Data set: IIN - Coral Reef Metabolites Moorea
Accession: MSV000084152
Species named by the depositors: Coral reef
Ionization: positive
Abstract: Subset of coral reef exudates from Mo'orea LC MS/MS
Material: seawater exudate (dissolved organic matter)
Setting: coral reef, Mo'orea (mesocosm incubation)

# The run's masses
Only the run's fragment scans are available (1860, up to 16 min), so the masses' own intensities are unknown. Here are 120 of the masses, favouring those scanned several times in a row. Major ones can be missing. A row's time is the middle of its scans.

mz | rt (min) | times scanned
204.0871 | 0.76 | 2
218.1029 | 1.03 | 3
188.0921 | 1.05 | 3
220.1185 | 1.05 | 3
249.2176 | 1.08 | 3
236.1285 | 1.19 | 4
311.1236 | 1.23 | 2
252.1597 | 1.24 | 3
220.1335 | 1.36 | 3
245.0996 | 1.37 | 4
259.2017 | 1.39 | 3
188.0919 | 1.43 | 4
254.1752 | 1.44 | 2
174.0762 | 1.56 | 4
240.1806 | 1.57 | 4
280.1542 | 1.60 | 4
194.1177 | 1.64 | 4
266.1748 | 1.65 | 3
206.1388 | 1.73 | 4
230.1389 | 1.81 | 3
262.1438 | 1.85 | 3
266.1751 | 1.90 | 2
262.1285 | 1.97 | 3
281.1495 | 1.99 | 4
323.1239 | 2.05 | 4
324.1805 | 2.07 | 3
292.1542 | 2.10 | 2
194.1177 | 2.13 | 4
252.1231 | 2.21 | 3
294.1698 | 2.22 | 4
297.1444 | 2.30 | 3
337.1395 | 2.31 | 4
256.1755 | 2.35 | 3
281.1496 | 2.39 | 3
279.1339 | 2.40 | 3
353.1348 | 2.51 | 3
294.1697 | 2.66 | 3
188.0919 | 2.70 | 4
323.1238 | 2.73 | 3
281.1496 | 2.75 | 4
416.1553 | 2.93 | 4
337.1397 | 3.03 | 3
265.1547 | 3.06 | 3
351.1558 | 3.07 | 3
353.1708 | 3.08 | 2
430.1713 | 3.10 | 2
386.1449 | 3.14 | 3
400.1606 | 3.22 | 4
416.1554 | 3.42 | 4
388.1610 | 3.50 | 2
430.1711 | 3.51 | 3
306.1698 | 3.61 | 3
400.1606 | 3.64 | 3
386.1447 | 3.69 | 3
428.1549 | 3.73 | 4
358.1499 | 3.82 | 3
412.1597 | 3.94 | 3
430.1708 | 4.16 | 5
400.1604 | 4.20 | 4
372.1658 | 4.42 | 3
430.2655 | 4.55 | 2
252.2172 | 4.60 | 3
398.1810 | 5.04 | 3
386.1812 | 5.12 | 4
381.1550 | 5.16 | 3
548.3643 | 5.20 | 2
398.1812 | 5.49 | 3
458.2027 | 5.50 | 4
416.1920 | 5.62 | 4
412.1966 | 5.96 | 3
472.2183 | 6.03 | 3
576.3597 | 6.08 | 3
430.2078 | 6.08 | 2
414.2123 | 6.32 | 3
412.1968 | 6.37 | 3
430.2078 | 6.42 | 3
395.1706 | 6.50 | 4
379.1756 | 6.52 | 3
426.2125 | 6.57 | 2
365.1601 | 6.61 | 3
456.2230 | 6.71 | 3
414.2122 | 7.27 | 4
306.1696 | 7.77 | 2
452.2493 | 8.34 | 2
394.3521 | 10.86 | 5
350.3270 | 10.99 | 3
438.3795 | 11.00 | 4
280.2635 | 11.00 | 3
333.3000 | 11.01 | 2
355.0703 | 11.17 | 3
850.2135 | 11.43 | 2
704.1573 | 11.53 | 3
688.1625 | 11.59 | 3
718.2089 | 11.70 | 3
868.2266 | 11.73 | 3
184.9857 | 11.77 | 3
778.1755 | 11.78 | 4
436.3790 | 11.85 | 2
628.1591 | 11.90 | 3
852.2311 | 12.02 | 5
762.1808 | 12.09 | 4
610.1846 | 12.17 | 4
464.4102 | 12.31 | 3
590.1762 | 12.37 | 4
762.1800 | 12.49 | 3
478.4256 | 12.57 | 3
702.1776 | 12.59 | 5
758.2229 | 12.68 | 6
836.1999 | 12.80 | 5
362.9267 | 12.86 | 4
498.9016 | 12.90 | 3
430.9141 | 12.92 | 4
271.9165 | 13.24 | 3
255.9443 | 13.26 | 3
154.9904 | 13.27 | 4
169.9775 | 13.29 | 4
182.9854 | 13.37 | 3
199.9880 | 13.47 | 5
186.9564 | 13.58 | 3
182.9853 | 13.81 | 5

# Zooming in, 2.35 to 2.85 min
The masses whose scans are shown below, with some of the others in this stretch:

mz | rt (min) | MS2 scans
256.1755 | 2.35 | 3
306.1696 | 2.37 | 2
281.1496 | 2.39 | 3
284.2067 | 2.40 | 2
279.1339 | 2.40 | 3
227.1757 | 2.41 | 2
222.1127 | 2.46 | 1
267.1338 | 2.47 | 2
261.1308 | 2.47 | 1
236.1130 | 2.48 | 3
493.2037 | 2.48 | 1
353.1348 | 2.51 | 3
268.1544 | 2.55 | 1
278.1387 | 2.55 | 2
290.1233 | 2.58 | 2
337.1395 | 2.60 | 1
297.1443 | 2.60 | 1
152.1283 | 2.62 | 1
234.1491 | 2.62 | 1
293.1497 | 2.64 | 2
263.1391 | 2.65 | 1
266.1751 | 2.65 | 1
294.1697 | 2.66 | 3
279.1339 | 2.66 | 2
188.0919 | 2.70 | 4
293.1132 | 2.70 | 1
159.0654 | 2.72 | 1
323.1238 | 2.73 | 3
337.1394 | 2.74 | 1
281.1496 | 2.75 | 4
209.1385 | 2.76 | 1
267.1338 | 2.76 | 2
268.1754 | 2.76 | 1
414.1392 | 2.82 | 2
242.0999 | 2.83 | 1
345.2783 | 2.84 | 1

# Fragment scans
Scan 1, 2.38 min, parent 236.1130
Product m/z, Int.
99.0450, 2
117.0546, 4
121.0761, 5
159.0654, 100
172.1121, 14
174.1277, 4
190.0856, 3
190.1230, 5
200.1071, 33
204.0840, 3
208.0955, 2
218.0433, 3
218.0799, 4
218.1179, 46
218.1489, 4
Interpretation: [M+NH4]+ of C9H14O6, probably triacetin, CC(=O)OCC(COC(C)=O)OC(C)=O. (p = 0.79).
Candidates for C9H14O6 [M+NH4]+, with the chance of each:
- triacetin, CC(=O)OCC(COC(C)=O)OC(C)=O (0.79)
- 1,1-diacetyloxypropan-2-yl acetate, CC(=O)OC(C)C(OC(C)=O)OC(C)=O (0.04)
- none of these (0.17)
Peaks:
- 159.0654 = C7H11O4+ loss of C2H7NO2
- 117.0546 = C5H9O3+

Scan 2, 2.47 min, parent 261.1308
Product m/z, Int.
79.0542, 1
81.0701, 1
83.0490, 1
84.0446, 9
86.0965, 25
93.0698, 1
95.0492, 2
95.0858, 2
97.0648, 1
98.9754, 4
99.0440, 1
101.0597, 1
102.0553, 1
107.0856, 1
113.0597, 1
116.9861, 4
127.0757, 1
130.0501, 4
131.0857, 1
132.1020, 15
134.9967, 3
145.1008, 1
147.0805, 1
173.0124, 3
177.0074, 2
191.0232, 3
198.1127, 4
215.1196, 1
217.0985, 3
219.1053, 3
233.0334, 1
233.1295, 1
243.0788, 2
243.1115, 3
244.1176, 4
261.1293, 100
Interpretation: Low-mass fragments fit 132.1020 C6H14NO2+, 95.0858 C7H11+, 95.0492 C6H7O+, 86.0965 C5H12N+, 84.0446 C4H6NO+.

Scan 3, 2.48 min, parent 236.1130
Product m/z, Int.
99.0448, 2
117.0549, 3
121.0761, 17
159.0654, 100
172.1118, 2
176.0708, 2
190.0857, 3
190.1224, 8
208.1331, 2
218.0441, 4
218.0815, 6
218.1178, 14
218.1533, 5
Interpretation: [M+NH4]+ of C9H14O6, probably triacetin, CC(=O)OCC(COC(C)=O)OC(C)=O. (p = 0.80).
Candidates for C9H14O6 [M+NH4]+, with the chance of each:
- triacetin, CC(=O)OCC(COC(C)=O)OC(C)=O (0.80)
- 1,1-diacetyloxypropan-2-yl acetate, CC(=O)OC(C)C(OC(C)=O)OC(C)=O (0.04)
- none of these (0.16)
Peaks:
- 159.0654 = C7H11O4+ loss of C2H7NO2

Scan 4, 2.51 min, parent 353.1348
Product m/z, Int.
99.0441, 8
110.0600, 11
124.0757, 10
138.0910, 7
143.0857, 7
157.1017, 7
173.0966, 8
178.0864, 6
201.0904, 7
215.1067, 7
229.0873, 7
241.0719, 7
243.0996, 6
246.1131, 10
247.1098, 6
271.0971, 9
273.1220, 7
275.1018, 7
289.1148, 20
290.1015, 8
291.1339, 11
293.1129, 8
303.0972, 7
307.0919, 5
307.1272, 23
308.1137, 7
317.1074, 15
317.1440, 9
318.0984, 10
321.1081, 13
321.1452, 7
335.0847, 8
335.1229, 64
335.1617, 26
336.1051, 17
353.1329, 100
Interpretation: Ion formula probably C16H21N2O7+. (p = 0.60).
Peaks:
- 353.1329 = C16H21N2O7+ (precursor)
- 335.1229 = C16H19N2O6+ loss of H2O
- 321.1081 = C15H17N2O6+ loss of CH4O
- 318.0984 = C16H16NO6+ loss of H2O + NH3
- 308.1137 = C15H18NO6+ loss of CH3NO
- 307.0919 = C14H15N2O6+ loss of C2H6O
- 303.0972 = C15H15N2O5+
- 293.1129 = C14H17N2O5+ loss of C2H4O2
- 291.1339 = C15H19N2O4+ loss of CH2O3
- 290.1015 = C15H16NO5+ loss of CH5NO2
- 289.1148 = C12H19NO7+•
- 275.1018 = C14H15N2O4+ loss of C2H6O3
- 273.1220 = C12H19NO6+•
- 246.1131 = C14H16NO3+
- 241.0719 = C11H13O6+
- 215.1067 = C14H15O2+
- 201.0904 = C13H13O2+
- 178.0864 = C10H12NO2+
- 173.0966 = C12H13O+
- 157.1017 = C12H13+
- 143.0857 = C11H11+
- 138.0910 = C8H12NO+
- 124.0757 = C7H10NO+
- 110.0600 = C6H8NO+
- 99.0441 = C5H7O2+

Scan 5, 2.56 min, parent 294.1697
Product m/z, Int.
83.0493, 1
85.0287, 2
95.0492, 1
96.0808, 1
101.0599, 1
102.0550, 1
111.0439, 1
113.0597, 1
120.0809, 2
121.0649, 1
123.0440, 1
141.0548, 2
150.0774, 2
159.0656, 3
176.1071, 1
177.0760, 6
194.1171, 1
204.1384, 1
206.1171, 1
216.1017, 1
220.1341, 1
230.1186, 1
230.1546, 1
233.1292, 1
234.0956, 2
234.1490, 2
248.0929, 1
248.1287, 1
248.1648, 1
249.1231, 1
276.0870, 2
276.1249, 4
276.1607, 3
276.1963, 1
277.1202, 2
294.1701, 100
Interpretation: Ion formula probably C16H24NO4+. This scan alone may not settle the call. (p = 0.79).
Peaks:
- 294.1701 = C16H24NO4+ (precursor)
- 276.1607 = C16H22NO3+ loss of H2O
- 248.1648 = C15H22NO2+ loss of CH2O2
- 248.1287 = C14H18NO3+ loss of C2H6O
- 234.1490 = C14H20NO2+ loss of C2H4O2
- 230.1546 = C15H20NO+ loss of CH2O2 + H2O
- 230.1186 = C14H16NO2+
- 220.1341 = C13H18NO2+ loss of C3H6O2
- 216.1017 = C13H14NO2+
- 206.1171 = C12H16NO2+ loss of C4H8O2
- 204.1384 = C13H18NO+ loss of C3H6O3
- 194.1171 = C11H16NO2+
- 176.1071 = C11H14NO+
- 159.0656 = C7H11O4+
- 141.0548 = C7H9O3+
- 123.0440 = C7H7O2+
- 121.0649 = C8H9O+
- 120.0809 = C8H10N+
- 113.0597 = C6H9O2+
- 111.0439 = C6H7O2+
- 102.0550 = C4H8NO2+
- 101.0599 = C5H9O2+
- 96.0808 = C6H10N+
- 95.0492 = C6H7O+
- 85.0287 = C4H5O2+
- 83.0493 = C5H7O+

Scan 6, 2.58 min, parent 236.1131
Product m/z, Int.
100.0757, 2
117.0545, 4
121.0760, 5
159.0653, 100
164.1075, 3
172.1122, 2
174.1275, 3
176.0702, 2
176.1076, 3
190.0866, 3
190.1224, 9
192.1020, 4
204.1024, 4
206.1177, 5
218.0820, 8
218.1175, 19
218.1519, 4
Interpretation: [M+NH4]+ of C9H14O6, probably triacetin, CC(=O)OCC(COC(C)=O)OC(C)=O. (p = 0.80).
Candidates for C9H14O6 [M+NH4]+, with the chance of each:
- triacetin, CC(=O)OCC(COC(C)=O)OC(C)=O (0.80)
- 1,1-diacetyloxypropan-2-yl acetate, CC(=O)OC(C)C(OC(C)=O)OC(C)=O (0.04)
- none of these (0.16)
Peaks:
- 159.0653 = C7H11O4+ loss of C2H7NO2
- 117.0545 = C5H9O3+

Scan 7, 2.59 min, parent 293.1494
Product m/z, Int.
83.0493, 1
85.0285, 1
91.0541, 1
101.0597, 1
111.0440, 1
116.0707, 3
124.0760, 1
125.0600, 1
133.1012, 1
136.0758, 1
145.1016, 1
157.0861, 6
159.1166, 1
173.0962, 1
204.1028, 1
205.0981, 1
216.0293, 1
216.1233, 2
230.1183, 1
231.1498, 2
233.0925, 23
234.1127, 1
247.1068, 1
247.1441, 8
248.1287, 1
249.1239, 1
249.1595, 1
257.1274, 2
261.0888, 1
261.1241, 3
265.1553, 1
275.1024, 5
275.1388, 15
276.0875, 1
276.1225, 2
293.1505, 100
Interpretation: Composition C15H21N2O4+; not identified further. This scan alone may not settle the call. (p = 0.94).
Peaks:
- 293.1505 = C15H21N2O4+ (precursor)
- 276.1225 = C15H18NO4+ loss of NH3
- 275.1388 = C15H19N2O3+ loss of H2O
- 265.1553 = C14H21N2O3+ loss of CO
- 261.1241 = C14H17N2O3+ loss of CH4O
- 249.1595 = C14H21N2O2+ loss of CO2
- 249.1239 = C13H17N2O3+ loss of C2H4O
- 248.1287 = C14H18NO3+ loss of CH3NO
- 247.1441 = C14H19N2O2+ loss of CH2O2
- 234.1127 = C13H16NO3+ loss of C2H5NO
- 233.0925 = C12H13N2O3+ loss of C3H8O
- 231.1498 = C14H19N2O+ loss of CH2O3
- 230.1183 = C14H16NO2+ loss of CH5NO2
- 216.1233 = C10H18NO4+ loss of C5H3N
- 205.0981 = C11H13N2O2+ loss of C4H8O2
- 204.1028 = C12H14NO2+ loss of C3H7NO2
- 173.0962 = C12H13O+
- 159.1166 = C12H15+
- 157.0861 = C8H13O3+
- 145.1016 = C11H13+
- 136.0758 = C8H10NO+
- 133.1012 = C10H13+
- 125.0600 = C7H9O2+
- 124.0760 = C7H10NO+
- 116.0707 = C5H10NO2+
- 111.0440 = C6H7O2+
- 101.0597 = C5H9O2+
- 91.0541 = C7H7+
- 85.0285 = C4H5O2+
- 83.0493 = C5H7O+

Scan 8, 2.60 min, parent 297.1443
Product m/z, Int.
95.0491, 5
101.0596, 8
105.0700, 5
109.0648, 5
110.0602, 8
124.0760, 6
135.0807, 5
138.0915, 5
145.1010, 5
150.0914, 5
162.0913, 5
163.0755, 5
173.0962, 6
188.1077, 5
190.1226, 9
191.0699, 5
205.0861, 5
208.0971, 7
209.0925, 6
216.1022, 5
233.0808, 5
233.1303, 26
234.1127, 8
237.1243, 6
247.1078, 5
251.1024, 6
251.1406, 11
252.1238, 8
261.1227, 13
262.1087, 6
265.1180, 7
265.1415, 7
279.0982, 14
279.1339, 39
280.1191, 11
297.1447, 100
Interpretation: Ion formula probably C14H21N2O5+. (p = 0.86).
Peaks:
- 297.1447 = C14H21N2O5+ (precursor)
- 280.1191 = C14H18NO5+ loss of NH3
- 279.1339 = C14H19N2O4+ loss of H2O
- 265.1180 = C13H17N2O4+ loss of CH4O
- 262.1087 = C14H16NO4+ loss of H2O + NH3
- 261.1227 = C14H17N2O3+ loss of 2 H2O
- 252.1238 = C13H18NO4+ loss of CH3NO
- 251.1024 = C12H15N2O4+ loss of C2H6O
- 247.1078 = C13H15N2O3+
- 237.1243 = C12H17N2O3+ loss of C2H4O2
- 234.1127 = C13H16NO3+ loss of CH5NO2
- 233.0808 = C13H13O4+
- 216.1022 = C13H14NO2+
- 209.0925 = C10H13N2O3+ loss of C4H8O2
- 208.0971 = C11H14NO3+ loss of C3H7NO2
- 205.0861 = C12H13O3+ loss of C2H8N2O2
- 191.0699 = C11H11O3+
- 190.1226 = C12H16NO+
- 188.1077 = C12H14NO+
- 173.0962 = C12H13O+
- 163.0755 = C10H11O2+
- 162.0913 = C10H12NO+
- 150.0914 = C9H12NO+
- 145.1010 = C11H13+
- 138.0915 = C8H12NO+
- 135.0807 = C9H11O+
- 124.0760 = C7H10NO+
- 110.0602 = C6H8NO+
- 109.0648 = C7H9O+
- 105.0700 = C8H9+
- 101.0596 = C5H9O2+
- 95.0491 = C6H7O+

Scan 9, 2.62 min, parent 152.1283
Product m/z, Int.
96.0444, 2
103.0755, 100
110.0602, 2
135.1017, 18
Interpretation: Tentatively Diglyme, COCCOCCOC (C6H14O3, [M+NH4]+). (p = 0.65).
Candidates for C6H14O3 [M+NH4]+, with the chance of each:
- Diglyme, COCCOCCOC (0.65)
- 1,2,3-Trimethoxypropane, COCC(COC)OC (0.04)
- none of these (0.31)
Peaks:
- 135.1017 = C6H15O3+ loss of NH3
- 103.0755 = C5H11O2+

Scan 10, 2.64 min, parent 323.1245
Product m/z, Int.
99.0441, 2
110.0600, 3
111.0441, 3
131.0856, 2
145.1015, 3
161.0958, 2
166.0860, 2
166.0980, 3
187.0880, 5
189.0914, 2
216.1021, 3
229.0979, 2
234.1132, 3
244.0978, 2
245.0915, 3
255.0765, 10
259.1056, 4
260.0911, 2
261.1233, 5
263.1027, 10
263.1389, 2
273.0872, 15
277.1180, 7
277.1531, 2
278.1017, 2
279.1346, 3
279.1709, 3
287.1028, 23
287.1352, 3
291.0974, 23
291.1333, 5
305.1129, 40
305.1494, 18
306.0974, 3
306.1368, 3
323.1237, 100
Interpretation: Ion C15H19N2O6+, likely [M+H]+ of C15H18N2O6; structure open. (p = 0.87).
Peaks:
- 323.1237 = C15H19N2O6+ (precursor)
- 306.0974 = C15H16NO6+ loss of NH3
- 305.1129 = C15H17N2O5+ loss of H2O
- 291.0974 = C14H15N2O5+ loss of CH4O
- 287.1028 = C15H15N2O4+ loss of 2 H2O
- 279.1346 = C14H19N2O4+ loss of CO2
- 278.1017 = C14H16NO5+ loss of CH3NO
- 277.1180 = C14H17N2O4+ loss of CH2O2
- 273.0872 = C14H13N2O4+
- 263.1027 = C13H15N2O4+ loss of C2H4O2
- 261.1233 = C14H17N2O3+ loss of CH2O3
- 260.0911 = C14H14NO4+ loss of CH5NO2
- 255.0765 = C14H11N2O3+
- 245.0915 = C13H13N2O3+ loss of C2H6O3
- 244.0978 = C14H14NO3+ loss of CH5NO3
- 234.1132 = C13H16NO3+ loss of C2H3NO3
- 229.0979 = C13H13N2O2+ loss of C2H6O4
- 216.1021 = C13H14NO2+
- 189.0914 = C12H13O2+
- 166.0860 = C9H12NO2+
- 161.0958 = C11H13O+
- 145.1015 = C11H13+
- 131.0856 = C10H11+
- 111.0441 = C6H7O2+
- 110.0600 = C6H8NO+
- 99.0441 = C5H7O2+

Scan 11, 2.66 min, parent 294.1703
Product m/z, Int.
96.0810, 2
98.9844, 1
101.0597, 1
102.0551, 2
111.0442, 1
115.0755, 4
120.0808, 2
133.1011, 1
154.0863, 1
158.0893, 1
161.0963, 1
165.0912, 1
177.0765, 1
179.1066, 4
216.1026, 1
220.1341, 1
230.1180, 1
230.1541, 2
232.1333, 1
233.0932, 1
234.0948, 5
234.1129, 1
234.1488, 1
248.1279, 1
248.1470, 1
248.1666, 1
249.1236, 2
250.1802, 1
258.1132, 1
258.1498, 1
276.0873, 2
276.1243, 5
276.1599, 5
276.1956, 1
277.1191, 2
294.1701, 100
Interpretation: Ion formula probably C16H24NO4+. This scan alone may not settle the call. (p = 0.80).
Peaks:
- 294.1701 = C16H24NO4+ (precursor)
- 276.1599 = C16H22NO3+ loss of H2O
- 258.1498 = C16H20NO2+ loss of 2 H2O
- 250.1802 = C15H24NO2+ loss of CO2
- 248.1279 = C14H18NO3+ loss of C2H6O
- 234.1488 = C14H20NO2+ loss of C2H4O2
- 234.1129 = C13H16NO3+ loss of C3H8O
- 232.1333 = C14H18NO2+ loss of C2H6O2
- 230.1541 = C15H20NO+ loss of CH2O2 + H2O
- 230.1180 = C14H16NO2+
- 220.1341 = C13H18NO2+ loss of C3H6O2
- 216.1026 = C13H14NO2+
- 179.1066 = C11H15O2+
- 165.0912 = C10H13O2+
- 161.0963 = C11H13O+
- 154.0863 = C8H12NO2+
- 133.1011 = C10H13+
- 120.0808 = C8H10N+
- 115.0755 = C6H11O2+
- 111.0442 = C6H7O2+
- 102.0551 = C4H8NO2+
- 101.0597 = C5H9O2+
- 96.0810 = C6H10N+

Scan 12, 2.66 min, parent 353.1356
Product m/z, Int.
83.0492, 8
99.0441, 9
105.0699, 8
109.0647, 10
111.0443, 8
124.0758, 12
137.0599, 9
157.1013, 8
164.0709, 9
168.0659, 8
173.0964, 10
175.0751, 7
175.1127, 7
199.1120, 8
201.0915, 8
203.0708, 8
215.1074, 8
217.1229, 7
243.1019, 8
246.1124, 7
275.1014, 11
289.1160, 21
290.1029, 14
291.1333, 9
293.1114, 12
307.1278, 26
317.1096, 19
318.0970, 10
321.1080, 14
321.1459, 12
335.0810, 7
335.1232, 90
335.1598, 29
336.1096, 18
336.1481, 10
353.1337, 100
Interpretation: Ion formula probably C16H21N2O7+. (p = 0.53).
Peaks:
- 353.1337 = C16H21N2O7+ (precursor)
- 335.1232 = C16H19N2O6+ loss of H2O
- 321.1080 = C15H17N2O6+ loss of CH4O
- 318.0970 = C16H16NO6+ loss of H2O + NH3
- 291.1333 = C15H19N2O4+ loss of CH2O3
- 290.1029 = C15H16NO5+ loss of CH5NO2
- 289.1160 = C12H19NO7+•
- 246.1124 = C14H16NO3+
- 243.1019 = C15H15O3+
- 217.1229 = C14H17O2+
- 215.1074 = C14H15O2+
- 203.0708 = C12H11O3+
- 201.0915 = C13H13O2+
- 199.1120 = C14H15O+
- 175.1127 = C12H15O+
- 175.0751 = C11H11O2+
- 173.0964 = C12H13O+
- 168.0659 = C8H10NO3+
- 164.0709 = C9H10NO2+
- 157.1013 = C12H13+
- 137.0599 = C8H9O2+
- 124.0758 = C7H10NO+
- 111.0443 = C6H7O2+
- 109.0647 = C7H9O+
- 105.0699 = C8H9+
- 99.0441 = C5H7O2+
- 83.0492 = C5H7O+

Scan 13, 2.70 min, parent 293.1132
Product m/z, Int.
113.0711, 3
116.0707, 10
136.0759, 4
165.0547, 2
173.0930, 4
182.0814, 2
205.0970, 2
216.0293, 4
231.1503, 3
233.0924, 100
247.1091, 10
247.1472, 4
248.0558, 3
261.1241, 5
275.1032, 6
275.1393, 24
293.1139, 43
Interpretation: Ion formula probably C14H17N2O5+. (p = 0.72).
Peaks:
- 293.1139 = C14H17N2O5+ (precursor)
- 275.1032 = C14H15N2O4+ loss of H2O
- 233.0924 = C12H13N2O3+ loss of C2H4O2
- 136.0759 = C8H10NO+
- 116.0707 = C5H10NO2+

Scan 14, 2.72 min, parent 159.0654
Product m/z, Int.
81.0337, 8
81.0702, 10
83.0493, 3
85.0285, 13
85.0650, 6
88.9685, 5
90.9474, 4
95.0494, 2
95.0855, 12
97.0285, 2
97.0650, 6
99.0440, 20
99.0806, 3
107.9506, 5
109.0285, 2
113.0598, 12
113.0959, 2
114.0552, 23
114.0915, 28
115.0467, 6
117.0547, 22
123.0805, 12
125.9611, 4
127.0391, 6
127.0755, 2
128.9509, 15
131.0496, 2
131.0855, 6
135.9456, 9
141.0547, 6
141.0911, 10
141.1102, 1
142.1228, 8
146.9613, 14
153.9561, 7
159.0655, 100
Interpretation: Ion C7H11O4+, likely [M+H]+ of C7H10O4; structure open.

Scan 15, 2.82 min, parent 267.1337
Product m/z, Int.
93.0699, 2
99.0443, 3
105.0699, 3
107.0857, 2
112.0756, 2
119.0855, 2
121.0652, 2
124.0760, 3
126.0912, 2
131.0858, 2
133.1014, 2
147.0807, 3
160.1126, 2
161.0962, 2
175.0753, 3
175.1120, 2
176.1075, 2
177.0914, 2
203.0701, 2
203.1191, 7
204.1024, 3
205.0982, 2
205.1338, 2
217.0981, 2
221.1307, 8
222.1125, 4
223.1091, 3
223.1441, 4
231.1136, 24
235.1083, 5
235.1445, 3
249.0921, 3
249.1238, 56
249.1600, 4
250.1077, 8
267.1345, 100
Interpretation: Ion C13H19N2O4+, likely [M+H]+ of C13H18N2O4; structure open. (p = 0.77).
Peaks:
- 267.1345 = C13H19N2O4+ (precursor)
- 250.1077 = C13H16NO4+ loss of NH3
- 249.1238 = C13H17N2O3+ loss of H2O
- 235.1083 = C12H15N2O3+ loss of CH4O
- 231.1136 = C13H15N2O2+ loss of 2 H2O
- 223.1441 = C12H19N2O2+ loss of CO2
- 222.1125 = C12H16NO3+ loss of CH3NO
- 205.0982 = C11H13N2O2+ loss of C2H6O2
- 204.1024 = C12H14NO2+ loss of CH5NO2
- 175.0753 = C11H11O2+ loss of C2H8N2O2
- 161.0962 = C11H13O+
- 147.0807 = C10H11O+
- 133.1014 = C10H13+
- 124.0760 = C7H10NO+
- 112.0756 = C6H10NO+
- 105.0699 = C8H9+
- 99.0443 = C5H7O2+

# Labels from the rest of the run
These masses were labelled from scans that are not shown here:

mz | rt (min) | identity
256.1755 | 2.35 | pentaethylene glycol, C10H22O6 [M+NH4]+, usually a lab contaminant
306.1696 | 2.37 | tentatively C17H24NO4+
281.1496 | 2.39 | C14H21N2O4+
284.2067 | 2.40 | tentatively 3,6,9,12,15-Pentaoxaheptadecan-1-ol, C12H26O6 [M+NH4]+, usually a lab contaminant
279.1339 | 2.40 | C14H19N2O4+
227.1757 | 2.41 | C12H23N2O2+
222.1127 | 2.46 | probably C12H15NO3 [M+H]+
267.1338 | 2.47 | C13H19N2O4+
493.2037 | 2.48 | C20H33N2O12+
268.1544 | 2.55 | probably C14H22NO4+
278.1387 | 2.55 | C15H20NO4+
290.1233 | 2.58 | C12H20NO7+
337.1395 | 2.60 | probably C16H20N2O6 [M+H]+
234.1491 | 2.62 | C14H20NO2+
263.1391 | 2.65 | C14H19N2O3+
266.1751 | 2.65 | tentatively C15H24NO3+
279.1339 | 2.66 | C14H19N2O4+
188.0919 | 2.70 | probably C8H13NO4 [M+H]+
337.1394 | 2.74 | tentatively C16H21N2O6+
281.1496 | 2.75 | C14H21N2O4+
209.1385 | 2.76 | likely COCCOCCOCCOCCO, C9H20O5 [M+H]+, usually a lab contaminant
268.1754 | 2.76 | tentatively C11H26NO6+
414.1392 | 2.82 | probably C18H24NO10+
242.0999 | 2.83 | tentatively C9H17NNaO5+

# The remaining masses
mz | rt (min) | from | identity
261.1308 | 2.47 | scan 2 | unlabelled
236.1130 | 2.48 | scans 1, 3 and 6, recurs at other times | likely triacetin, C9H14O6 [M+NH4]+ (perhaps background, or a peak's tail)
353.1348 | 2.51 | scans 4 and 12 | tentatively C16H21N2O7+
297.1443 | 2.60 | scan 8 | tentatively C14H21N2O5+
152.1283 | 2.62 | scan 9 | tentatively Diglyme, C6H14O3 [M+NH4]+, usually a lab contaminant
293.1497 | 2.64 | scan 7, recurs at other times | probably C15H21N2O4+ (perhaps background, or a peak's tail)
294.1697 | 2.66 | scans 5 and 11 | tentatively C16H24NO4+
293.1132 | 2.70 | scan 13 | tentatively C14H17N2O5+
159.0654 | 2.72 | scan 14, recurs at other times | probably C7H10O4 [M+H]+ (perhaps background, or a peak's tail)
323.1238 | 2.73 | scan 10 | probably C15H18N2O6 [M+H]+
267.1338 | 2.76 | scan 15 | probably C13H18N2O4 [M+H]+
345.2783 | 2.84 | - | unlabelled